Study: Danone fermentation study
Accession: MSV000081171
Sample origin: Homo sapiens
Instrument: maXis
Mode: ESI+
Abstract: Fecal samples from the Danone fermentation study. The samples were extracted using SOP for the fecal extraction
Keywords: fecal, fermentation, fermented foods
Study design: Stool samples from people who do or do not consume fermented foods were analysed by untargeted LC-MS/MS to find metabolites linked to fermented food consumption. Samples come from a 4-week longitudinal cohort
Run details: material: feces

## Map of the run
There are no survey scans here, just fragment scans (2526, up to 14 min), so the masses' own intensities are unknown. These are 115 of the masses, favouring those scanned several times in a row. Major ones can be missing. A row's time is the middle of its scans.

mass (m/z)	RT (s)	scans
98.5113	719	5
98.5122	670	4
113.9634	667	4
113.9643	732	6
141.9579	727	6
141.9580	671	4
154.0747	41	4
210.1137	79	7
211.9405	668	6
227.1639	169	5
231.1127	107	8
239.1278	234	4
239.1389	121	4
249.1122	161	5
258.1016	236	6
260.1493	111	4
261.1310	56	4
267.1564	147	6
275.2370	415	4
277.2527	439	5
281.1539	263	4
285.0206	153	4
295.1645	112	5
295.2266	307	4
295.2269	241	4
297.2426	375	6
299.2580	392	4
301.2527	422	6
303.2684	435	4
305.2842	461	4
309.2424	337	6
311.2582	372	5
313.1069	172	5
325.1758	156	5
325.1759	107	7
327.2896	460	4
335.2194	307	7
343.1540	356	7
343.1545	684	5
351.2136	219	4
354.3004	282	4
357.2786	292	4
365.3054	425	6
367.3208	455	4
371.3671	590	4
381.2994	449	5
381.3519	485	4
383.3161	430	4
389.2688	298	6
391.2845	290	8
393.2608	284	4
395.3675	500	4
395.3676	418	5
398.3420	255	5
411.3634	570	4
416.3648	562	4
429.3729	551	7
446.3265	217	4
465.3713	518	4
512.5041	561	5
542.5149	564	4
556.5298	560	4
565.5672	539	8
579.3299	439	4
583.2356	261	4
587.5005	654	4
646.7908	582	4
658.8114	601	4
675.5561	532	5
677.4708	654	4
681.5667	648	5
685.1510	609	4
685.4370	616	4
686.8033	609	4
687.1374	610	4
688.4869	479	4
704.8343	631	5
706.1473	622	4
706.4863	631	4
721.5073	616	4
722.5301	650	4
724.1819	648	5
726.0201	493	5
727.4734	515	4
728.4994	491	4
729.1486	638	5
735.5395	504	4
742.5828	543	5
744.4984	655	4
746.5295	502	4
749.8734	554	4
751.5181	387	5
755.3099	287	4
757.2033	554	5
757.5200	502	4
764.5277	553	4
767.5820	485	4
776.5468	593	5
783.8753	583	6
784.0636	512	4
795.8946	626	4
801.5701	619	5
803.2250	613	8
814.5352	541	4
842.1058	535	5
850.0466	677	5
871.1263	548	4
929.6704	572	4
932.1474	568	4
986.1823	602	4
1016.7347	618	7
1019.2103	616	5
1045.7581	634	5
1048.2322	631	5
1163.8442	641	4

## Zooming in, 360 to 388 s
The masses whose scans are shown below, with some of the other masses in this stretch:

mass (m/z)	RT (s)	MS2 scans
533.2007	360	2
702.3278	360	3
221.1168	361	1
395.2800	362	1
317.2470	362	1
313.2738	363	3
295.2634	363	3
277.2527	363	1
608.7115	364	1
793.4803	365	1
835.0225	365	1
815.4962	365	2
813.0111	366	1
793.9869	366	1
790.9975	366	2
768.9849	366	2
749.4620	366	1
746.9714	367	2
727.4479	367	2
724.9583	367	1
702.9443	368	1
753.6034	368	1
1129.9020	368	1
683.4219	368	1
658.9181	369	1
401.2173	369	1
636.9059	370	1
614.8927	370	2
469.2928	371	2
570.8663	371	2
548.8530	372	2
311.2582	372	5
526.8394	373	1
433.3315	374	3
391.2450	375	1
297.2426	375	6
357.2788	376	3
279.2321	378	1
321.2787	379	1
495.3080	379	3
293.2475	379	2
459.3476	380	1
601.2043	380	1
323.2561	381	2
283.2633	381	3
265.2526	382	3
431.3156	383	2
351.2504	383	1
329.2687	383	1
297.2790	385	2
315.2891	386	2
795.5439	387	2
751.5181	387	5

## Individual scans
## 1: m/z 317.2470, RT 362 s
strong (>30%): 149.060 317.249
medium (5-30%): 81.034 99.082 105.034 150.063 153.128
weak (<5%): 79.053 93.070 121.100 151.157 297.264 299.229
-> Tentative composition C21H33O2+. A better scan would help confirm this. Confidence 0.89.
Peak assignments: m/z 81.034 C5H5O+; m/z 105.034 C7H5O+; m/z 149.060 C9H9O2+ loss of C12H24; m/z 317.249 C21H33O2+ precursor

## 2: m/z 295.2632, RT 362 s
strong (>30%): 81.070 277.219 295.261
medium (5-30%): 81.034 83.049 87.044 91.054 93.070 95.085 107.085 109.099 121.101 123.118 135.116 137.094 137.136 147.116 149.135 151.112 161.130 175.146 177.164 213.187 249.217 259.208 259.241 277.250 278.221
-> Composition C19H35O2+; not identified further. Confidence 1.00.
Peak assignments: m/z 81.034 C5H5O+; m/z 81.070 C6H9+; m/z 83.049 C5H7O+; m/z 87.044 C4H7O2+; m/z 91.054 C7H7+; m/z 93.070 C7H9+; m/z 95.085 C7H11+; m/z 107.085 C8H11+ loss of C11H24O2; m/z 121.101 C9H13+ loss of C10H22O2; m/z 135.116 C10H15+ loss of C9H20O2; m/z 147.116 C11H15+; m/z 151.112 C10H15O+ loss of C9H20O; m/z 177.164 C13H21+ loss of C6H14O2; m/z 259.241 C19H31+ loss of 2 H2O; m/z 295.261 C19H35O2+ precursor

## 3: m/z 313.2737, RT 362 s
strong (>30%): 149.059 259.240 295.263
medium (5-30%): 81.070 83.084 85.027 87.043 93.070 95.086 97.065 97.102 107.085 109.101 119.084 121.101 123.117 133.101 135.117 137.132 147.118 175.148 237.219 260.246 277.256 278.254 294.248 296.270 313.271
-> Composition C19H37O3+; not identified further. Confidence 0.95.
Peak assignments: m/z 81.070 C6H9+; m/z 87.043 C4H7O2+; m/z 93.070 C7H9+; m/z 95.086 C7H11+; m/z 97.065 C6H9O+; m/z 97.102 C7H13+; m/z 107.085 C8H11+; m/z 109.101 C8H13+; m/z 121.101 C9H13+; m/z 123.117 C9H15+ loss of C10H22O3; m/z 133.101 C10H13+; m/z 135.117 C10H15+; m/z 137.132 C10H17+ loss of C9H20O3; m/z 259.240 C19H31+ loss of 3 H2O; m/z 295.263 C19H35O2+ loss of H2O; m/z 313.271 C19H37O3+ precursor

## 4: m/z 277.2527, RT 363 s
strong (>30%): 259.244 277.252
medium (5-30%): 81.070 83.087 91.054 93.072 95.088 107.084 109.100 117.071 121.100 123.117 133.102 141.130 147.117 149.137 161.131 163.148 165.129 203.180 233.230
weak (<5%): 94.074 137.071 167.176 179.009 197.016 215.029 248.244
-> Composition C19H33O+; not identified further.

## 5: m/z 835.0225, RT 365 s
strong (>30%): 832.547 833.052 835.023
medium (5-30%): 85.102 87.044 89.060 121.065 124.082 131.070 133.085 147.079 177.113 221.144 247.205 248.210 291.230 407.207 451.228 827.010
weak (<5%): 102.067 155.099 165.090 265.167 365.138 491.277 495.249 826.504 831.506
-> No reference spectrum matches. No formula scored well. Fragments with one fitting formula: 121.065 C8H9O+, 89.060 C4H9O2+, 87.044 C4H7O2+.

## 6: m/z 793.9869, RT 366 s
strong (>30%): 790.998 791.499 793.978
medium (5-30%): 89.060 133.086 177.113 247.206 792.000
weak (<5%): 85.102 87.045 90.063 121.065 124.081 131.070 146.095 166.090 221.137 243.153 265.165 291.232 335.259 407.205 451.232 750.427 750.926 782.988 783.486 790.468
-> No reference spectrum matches. No formula scored well. Fragments with one fitting formula: 133.086 C6H13O3+, 89.060 C4H9O2+, 87.045 C4H7O2+.

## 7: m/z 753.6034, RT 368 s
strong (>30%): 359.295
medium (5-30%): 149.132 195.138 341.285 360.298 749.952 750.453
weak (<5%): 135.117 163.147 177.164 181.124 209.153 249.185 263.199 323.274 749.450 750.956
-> Composition C48H81O6+; not identified further. Confidence 1.00. Class: Steroids and steroid derivatives.
Peak assignments: m/z 135.117 C10H15+; m/z 149.132 C11H17+; m/z 163.147 C12H19+; m/z 195.138 C12H19O2+; m/z 249.185 C16H25O2+; m/z 323.274 C24H35+; m/z 341.285 C24H37O+; m/z 359.295 C24H39O2+

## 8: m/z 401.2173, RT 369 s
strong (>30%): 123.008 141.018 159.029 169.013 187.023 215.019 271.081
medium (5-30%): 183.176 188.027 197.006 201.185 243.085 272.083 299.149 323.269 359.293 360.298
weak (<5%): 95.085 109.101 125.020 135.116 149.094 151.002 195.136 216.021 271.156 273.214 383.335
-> Ion C20H33O8+, likely [M+H]+ of C20H32O8; structure open. Confidence 0.95. Class: Carboxylic acids and derivatives.
Peak assignments: m/z 141.018 C6H5O4+; m/z 159.029 C6H7O5+; m/z 169.013 C7H5O5+; m/z 187.023 C7H7O6+; m/z 201.185 C12H25O2+; m/z 215.019 C8H7O7+ loss of C12H26O; m/z 271.081 C12H15O7+ loss of C8H18O; m/z 299.149 C15H23O6+ loss of C5H10O2

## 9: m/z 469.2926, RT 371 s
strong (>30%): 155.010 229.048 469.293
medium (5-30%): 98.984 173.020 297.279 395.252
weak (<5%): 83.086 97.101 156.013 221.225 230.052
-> [M+H]+ of LPG O-16:1, C22H45O8P. Confidence 0.94.
Peak assignments: m/z 98.984 H4O4P+; m/z 155.010 C3H8O5P+; m/z 173.020 C3H10O6P+; m/z 229.048 C6H14O7P+; m/z 297.279 C19H37O2+ loss of C3H9O6P; m/z 469.293 C22H46O8P+ precursor

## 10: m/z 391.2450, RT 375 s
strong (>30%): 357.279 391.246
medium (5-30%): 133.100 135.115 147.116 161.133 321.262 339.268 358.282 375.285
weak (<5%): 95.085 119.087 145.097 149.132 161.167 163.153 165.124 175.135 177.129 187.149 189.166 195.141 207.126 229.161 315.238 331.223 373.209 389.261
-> Tentative composition C21H36NaO5+.

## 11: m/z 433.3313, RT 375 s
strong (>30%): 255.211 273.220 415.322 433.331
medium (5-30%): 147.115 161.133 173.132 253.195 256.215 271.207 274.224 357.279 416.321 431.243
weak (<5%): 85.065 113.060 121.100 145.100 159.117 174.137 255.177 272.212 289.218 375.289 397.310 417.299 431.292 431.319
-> Ion C27H45O4+, likely [M+H]+ of C27H44O4; structure open. Confidence 0.96.
Peak assignments: m/z 113.060 C6H9O2+; m/z 121.100 C9H13+; m/z 145.100 C11H13+; m/z 159.117 C12H15+; m/z 161.133 C12H17+; m/z 173.132 C13H17+; m/z 255.211 C19H27+ loss of C8H18O4; m/z 273.220 C19H29O+ loss of C8H16O3; m/z 357.279 C24H37O2+ loss of C3H8O2; m/z 375.289 C24H39O3+ loss of C3H6O; m/z 397.310 C27H41O2+ loss of 2 H2O; m/z 433.331 C27H45O4+ precursor

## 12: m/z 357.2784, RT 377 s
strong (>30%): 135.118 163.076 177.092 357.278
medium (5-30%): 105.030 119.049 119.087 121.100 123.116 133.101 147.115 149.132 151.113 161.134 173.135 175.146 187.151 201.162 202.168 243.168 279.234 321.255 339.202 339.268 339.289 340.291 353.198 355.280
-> Tentative composition C24H37O2+.

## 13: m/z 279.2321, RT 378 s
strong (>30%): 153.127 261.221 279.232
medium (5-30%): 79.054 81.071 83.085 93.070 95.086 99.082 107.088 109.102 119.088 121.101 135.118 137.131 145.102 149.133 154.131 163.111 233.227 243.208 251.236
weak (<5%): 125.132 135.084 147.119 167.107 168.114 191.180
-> Composition C18H31O2+; not identified further. Confidence 1.00.
Peak assignments: m/z 79.054 C6H7+; m/z 81.071 C6H9+ loss of C12H22O2; m/z 83.085 C6H11+ loss of C12H20O2; m/z 93.070 C7H9+ loss of C11H22O2; m/z 95.086 C7H11+ loss of C11H20O2; m/z 121.101 C9H13+ loss of C9H18O2; m/z 125.132 C9H17+ loss of C9H14O2; m/z 153.127 C10H17O+ loss of C8H14O; m/z 163.111 C11H15O+ loss of C7H16O; m/z 167.107 C10H15O2+ loss of C8H16; m/z 191.180 C14H23+ loss of C4H8O2; m/z 233.227 C17H29+ loss of CH2O2; m/z 251.236 C17H31O+ loss of CO; m/z 261.221 C18H29O+ loss of H2O; m/z 279.232 C18H31O2+ precursor

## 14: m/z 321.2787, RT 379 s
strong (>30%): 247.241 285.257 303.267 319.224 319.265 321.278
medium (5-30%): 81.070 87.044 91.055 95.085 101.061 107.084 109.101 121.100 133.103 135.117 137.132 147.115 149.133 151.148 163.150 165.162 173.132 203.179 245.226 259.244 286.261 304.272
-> Ion C21H37O2+, likely [M+H]+ of C21H36O2; structure open. Confidence 0.93.
Peak assignments: m/z 81.070 C6H9+; m/z 87.044 C4H7O2+; m/z 95.085 C7H11+; m/z 107.084 C8H11+; m/z 109.101 C8H13+; m/z 121.100 C9H13+; m/z 135.117 C10H15+ loss of C11H22O2; m/z 137.132 C10H17+ loss of C11H20O2; m/z 149.133 C11H17+ loss of C10H20O2; m/z 151.148 C11H19+ loss of C10H18O2; m/z 173.132 C13H17+; m/z 203.179 C15H23+ loss of C6H14O2; m/z 245.226 C18H29+ loss of C3H8O2; m/z 247.241 C18H31+ loss of C3H6O2; m/z 285.257 C21H33+ loss of 2 H2O; m/z 303.267 C21H35O+ loss of H2O; m/z 321.278 C21H37O2+ precursor
Candidates for C21H36O2 [M+H]+, with the chance of each: pregnanediol, CC(O)C1CCC2C3CCC4CC(O)CCC4(C)C3CCC12C: 0.37; bolasterone m, CC1CC2CC(O)CCC2(C)C2CCC3(C)C(CCC3(C)O)C12: 0.10; not listed: 0.53

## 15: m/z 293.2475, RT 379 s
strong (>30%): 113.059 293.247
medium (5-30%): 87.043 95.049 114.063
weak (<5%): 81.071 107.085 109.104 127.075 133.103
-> Composition C19H33O2+; not identified further. Confidence 0.98.
Peak assignments: m/z 95.049 C6H7O+ loss of C13H26O; m/z 113.059 C6H9O2+ loss of C13H24; m/z 127.075 C7H11O2+ loss of C12H22; m/z 293.247 C19H33O2+ precursor
Candidates for C19H32O2 [M+H]+, with the chance of each: 2-methyl-4-tetradec-13-enyl-2H-furan-5-one, C=CCCCCCCCCCCCCC1=CC(C)OC1=O: 0.07; not listed: 0.93

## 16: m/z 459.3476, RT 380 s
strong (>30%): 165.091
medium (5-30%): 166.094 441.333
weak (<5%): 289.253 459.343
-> Composition C29H47O4+; not identified further. Confidence 1.00. Class: Prenol lipids.
Peak assignments: m/z 165.091 C10H13O2+; m/z 441.333 C29H45O3+ loss of H2O; m/z 459.343 C29H47O4+ precursor

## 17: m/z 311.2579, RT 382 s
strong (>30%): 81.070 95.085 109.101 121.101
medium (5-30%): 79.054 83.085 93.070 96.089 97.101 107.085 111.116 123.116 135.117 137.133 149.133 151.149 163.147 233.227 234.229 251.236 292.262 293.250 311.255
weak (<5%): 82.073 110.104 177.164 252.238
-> Composition C19H35O3+; not identified further. Confidence 1.00. Class: Fatty Acyls.
Peak assignments: m/z 79.054 C6H7+; m/z 81.070 C6H9+; m/z 83.085 C6H11+; m/z 93.070 C7H9+; m/z 95.085 C7H11+; m/z 97.101 C7H13+; m/z 107.085 C8H11+; m/z 109.101 C8H13+; m/z 111.116 C8H15+; m/z 121.101 C9H13+ loss of C10H22O3; m/z 123.116 C9H15+ loss of C10H20O3; m/z 135.117 C10H15+ loss of C9H20O3; m/z 137.133 C10H17+ loss of C9H18O3; m/z 149.133 C11H17+ loss of C8H18O3; m/z 233.227 C17H29+ loss of C2H6O3; m/z 251.236 C17H31O+ loss of C2H4O2; m/z 311.255 C19H35O3+ precursor

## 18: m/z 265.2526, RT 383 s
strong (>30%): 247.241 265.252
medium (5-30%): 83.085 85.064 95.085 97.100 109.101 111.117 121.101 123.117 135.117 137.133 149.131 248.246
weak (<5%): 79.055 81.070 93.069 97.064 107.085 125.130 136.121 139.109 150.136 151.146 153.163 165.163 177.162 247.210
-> Composition C18H33O+; not identified further. Confidence 1.00. Class: Fatty Acyls.
Peak assignments: m/z 81.070 C6H9+ loss of C12H24O; m/z 83.085 C6H11+ loss of C12H22O; m/z 85.064 C5H9O+ loss of C13H24; m/z 93.069 C7H9+ loss of C11H24O; m/z 95.085 C7H11+ loss of C11H22O; m/z 97.064 C6H9O+ loss of C12H24; m/z 97.100 C7H13+ loss of C11H20O; m/z 107.085 C8H11+ loss of C10H22O; m/z 109.101 C8H13+ loss of C10H20O; m/z 111.117 C8H15+ loss of C10H18O; m/z 121.101 C9H13+ loss of C9H20O; m/z 123.117 C9H15+ loss of C9H18O; m/z 135.117 C10H15+ loss of C8H18O; m/z 153.163 C11H21+ loss of C7H12O; m/z 165.163 C12H21+ loss of C6H12O; m/z 247.241 C18H31+ loss of H2O; m/z 265.252 C18H33O+ precursor

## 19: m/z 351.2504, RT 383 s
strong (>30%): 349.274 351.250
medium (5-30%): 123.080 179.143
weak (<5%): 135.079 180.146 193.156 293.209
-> Composition C19H36NaO4+; not identified further. This ion alone may not settle the call.

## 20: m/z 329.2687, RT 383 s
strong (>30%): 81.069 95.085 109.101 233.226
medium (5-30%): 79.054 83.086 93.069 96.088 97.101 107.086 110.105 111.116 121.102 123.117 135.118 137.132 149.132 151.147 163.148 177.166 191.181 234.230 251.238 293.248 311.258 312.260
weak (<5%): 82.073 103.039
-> Tentatively Avocadene 1-acetate, C=CCCCCCCCCCCCC(O)CC(O)COC(C)=O or a related isomer (C19H36O4, [M+H]+). Confidence 0.67. Class: Fatty Acyls.
Peak assignments: m/z 79.054 C6H7+; m/z 81.069 C6H9+; m/z 83.086 C6H11+; m/z 93.069 C7H9+; m/z 95.085 C7H11+; m/z 97.101 C7H13+; m/z 103.039 C4H7O3+; m/z 107.086 C8H11+; m/z 109.101 C8H13+; m/z 111.116 C8H15+; m/z 121.102 C9H13+; m/z 123.117 C9H15+; m/z 135.118 C10H15+; m/z 137.132 C10H17+ loss of C9H20O4; m/z 149.132 C11H17+; m/z 151.147 C11H19+ loss of C8H18O4; m/z 163.148 C12H19+; m/z 233.226 C17H29+; m/z 293.248 C19H33O2+ loss of 2 H2O; m/z 311.258 C19H35O3+ loss of H2O

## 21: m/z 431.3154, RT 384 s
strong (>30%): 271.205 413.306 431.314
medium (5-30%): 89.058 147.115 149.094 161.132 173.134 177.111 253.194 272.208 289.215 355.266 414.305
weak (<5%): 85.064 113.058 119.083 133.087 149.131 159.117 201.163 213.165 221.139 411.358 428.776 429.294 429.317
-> Ion C27H43O4+, likely [M+H]+ of C27H42O4; structure open. Confidence 0.96. Class: Steroids and steroid derivatives.
Peak assignments: m/z 85.064 C5H9O+; m/z 161.132 C12H17+; m/z 253.194 C19H25+ loss of C8H18O4; m/z 271.205 C19H27O+ loss of C8H16O3; m/z 289.215 C19H29O2+ loss of C8H14O2; m/z 413.306 C27H41O3+ loss of H2O; m/z 431.314 C27H43O4+ precursor

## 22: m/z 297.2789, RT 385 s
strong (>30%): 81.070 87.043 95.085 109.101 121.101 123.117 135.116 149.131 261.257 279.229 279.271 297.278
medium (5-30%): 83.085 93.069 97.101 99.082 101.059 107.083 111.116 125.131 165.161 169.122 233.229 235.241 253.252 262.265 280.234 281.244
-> Composition C19H37O2+; not identified further. Confidence 1.00.
Peak assignments: m/z 81.070 C6H9+; m/z 83.085 C6H11+; m/z 93.069 C7H9+; m/z 95.085 C7H11+; m/z 97.101 C7H13+; m/z 101.059 C5H9O2+ loss of C14H28; m/z 109.101 C8H13+ loss of C11H24O2; m/z 111.116 C8H15+ loss of C11H22O2; m/z 121.101 C9H13+; m/z 123.117 C9H15+ loss of C10H22O2; m/z 125.131 C9H17+ loss of C10H20O2; m/z 135.116 C10H15+; m/z 169.122 C10H17O2+ loss of C9H20; m/z 235.241 C17H31+ loss of C2H6O2; m/z 253.252 C17H33O+ loss of C2H4O; m/z 261.257 C19H33+ loss of 2 H2O; m/z 297.278 C19H37O2+ precursor

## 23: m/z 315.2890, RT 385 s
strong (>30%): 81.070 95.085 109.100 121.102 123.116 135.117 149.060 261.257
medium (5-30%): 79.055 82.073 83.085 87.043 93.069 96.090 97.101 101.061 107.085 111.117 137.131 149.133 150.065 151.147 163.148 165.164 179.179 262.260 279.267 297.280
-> Ion C19H39O3+, likely [M+H]+ of C19H38O3; structure open. Confidence 0.90.
Peak assignments: m/z 79.055 C6H7+; m/z 81.070 C6H9+; m/z 83.085 C6H11+; m/z 87.043 C4H7O2+; m/z 95.085 C7H11+; m/z 97.101 C7H13+; m/z 107.085 C8H11+; m/z 109.100 C8H13+; m/z 111.117 C8H15+; m/z 121.102 C9H13+; m/z 123.116 C9H15+; m/z 135.117 C10H15+; m/z 137.131 C10H17+; m/z 149.133 C11H17+; m/z 151.147 C11H19+; m/z 163.148 C12H19+; m/z 165.164 C12H21+; m/z 261.257 C19H33+ loss of 3 H2O; m/z 279.267 C19H35O+ loss of 2 H2O

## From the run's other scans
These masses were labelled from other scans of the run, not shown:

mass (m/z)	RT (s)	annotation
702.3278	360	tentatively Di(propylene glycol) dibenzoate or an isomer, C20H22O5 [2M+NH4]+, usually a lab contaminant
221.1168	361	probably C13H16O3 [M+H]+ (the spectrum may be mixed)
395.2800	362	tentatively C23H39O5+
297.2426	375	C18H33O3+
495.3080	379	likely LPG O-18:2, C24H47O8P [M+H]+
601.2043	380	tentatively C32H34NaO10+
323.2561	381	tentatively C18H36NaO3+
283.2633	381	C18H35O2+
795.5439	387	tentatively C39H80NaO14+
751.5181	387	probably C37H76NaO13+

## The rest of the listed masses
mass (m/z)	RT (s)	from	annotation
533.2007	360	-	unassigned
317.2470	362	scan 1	tentatively C21H33O2+
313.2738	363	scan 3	C19H37O3+
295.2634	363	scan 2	C19H35O2+
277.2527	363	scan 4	probably C19H33O+
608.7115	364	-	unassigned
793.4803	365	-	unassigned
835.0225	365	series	probably a PEG-type polymer or detergent, one of a series with steps of C2H4O
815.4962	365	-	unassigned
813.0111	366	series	probably a PEG-type polymer or detergent, one of a series with steps of C2H4O
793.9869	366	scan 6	unassigned
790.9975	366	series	probably a PEG-type polymer or detergent, one of a series with steps of C2H4O
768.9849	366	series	probably a PEG-type polymer or detergent, one of a series with steps of C2H4O
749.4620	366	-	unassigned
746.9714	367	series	probably a PEG-type polymer or detergent, one of a series with steps of C2H4O
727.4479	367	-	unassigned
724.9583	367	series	probably a PEG-type polymer or detergent, one of a series with steps of C2H4O
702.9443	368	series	probably a PEG-type polymer or detergent, one of a series with steps of C2H4O
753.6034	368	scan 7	C48H81O6+
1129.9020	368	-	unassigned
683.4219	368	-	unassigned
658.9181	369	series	probably a PEG-type polymer or detergent, one of a series with steps of C2H4O
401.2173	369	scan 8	probably C20H32O8 [M+H]+
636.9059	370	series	probably a PEG-type polymer or detergent, one of a series with steps of C2H4O
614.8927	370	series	probably a PEG-type polymer or detergent, one of a series with steps of C2H4O
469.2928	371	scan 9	LPG O-16:1, C22H45O8P [M+H]+
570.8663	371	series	probably a PEG-type polymer or detergent, one of a series with steps of C2H4O
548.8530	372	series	probably a PEG-type polymer or detergent, one of a series with steps of C2H4O
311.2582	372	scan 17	C19H35O3+
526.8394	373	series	probably a PEG-type polymer or detergent, one of a series with steps of C2H4O
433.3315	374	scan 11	probably C27H44O4 [M+H]+
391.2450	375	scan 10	tentatively C21H36NaO5+
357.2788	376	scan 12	tentatively C24H37O2+
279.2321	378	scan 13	C18H31O2+
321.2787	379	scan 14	probably C21H36O2 [M+H]+
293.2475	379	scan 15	C19H33O2+
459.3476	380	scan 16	C29H47O4+
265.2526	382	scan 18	C18H33O+
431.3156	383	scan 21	probably C27H42O4 [M+H]+
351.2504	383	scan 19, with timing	probably [M+Na]+ of the molecule that gives 329.2687 (tentatively Avocadene 1-acetate or an isomer)
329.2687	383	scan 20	tentatively Avocadene 1-acetate or an isomer, C19H36O4 [M+H]+
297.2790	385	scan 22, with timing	probably [M+H-H2O]+ of the molecule that gives 315.2891 (C19H38O3)
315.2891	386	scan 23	probably C19H38O3 [M+H]+

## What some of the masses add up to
- At 383 s, 2 masses probably come from one molecule, tentatively Avocadene 1-acetate or an isomer (C19H36O4): 329.2687 [M+H]+ and 351.2504 [M+Na]+.
- At 386 s, 2 masses probably come from one molecule, C19H38O3: 315.2891 [M+H]+ and 297.2790 [M+H-H2O]+.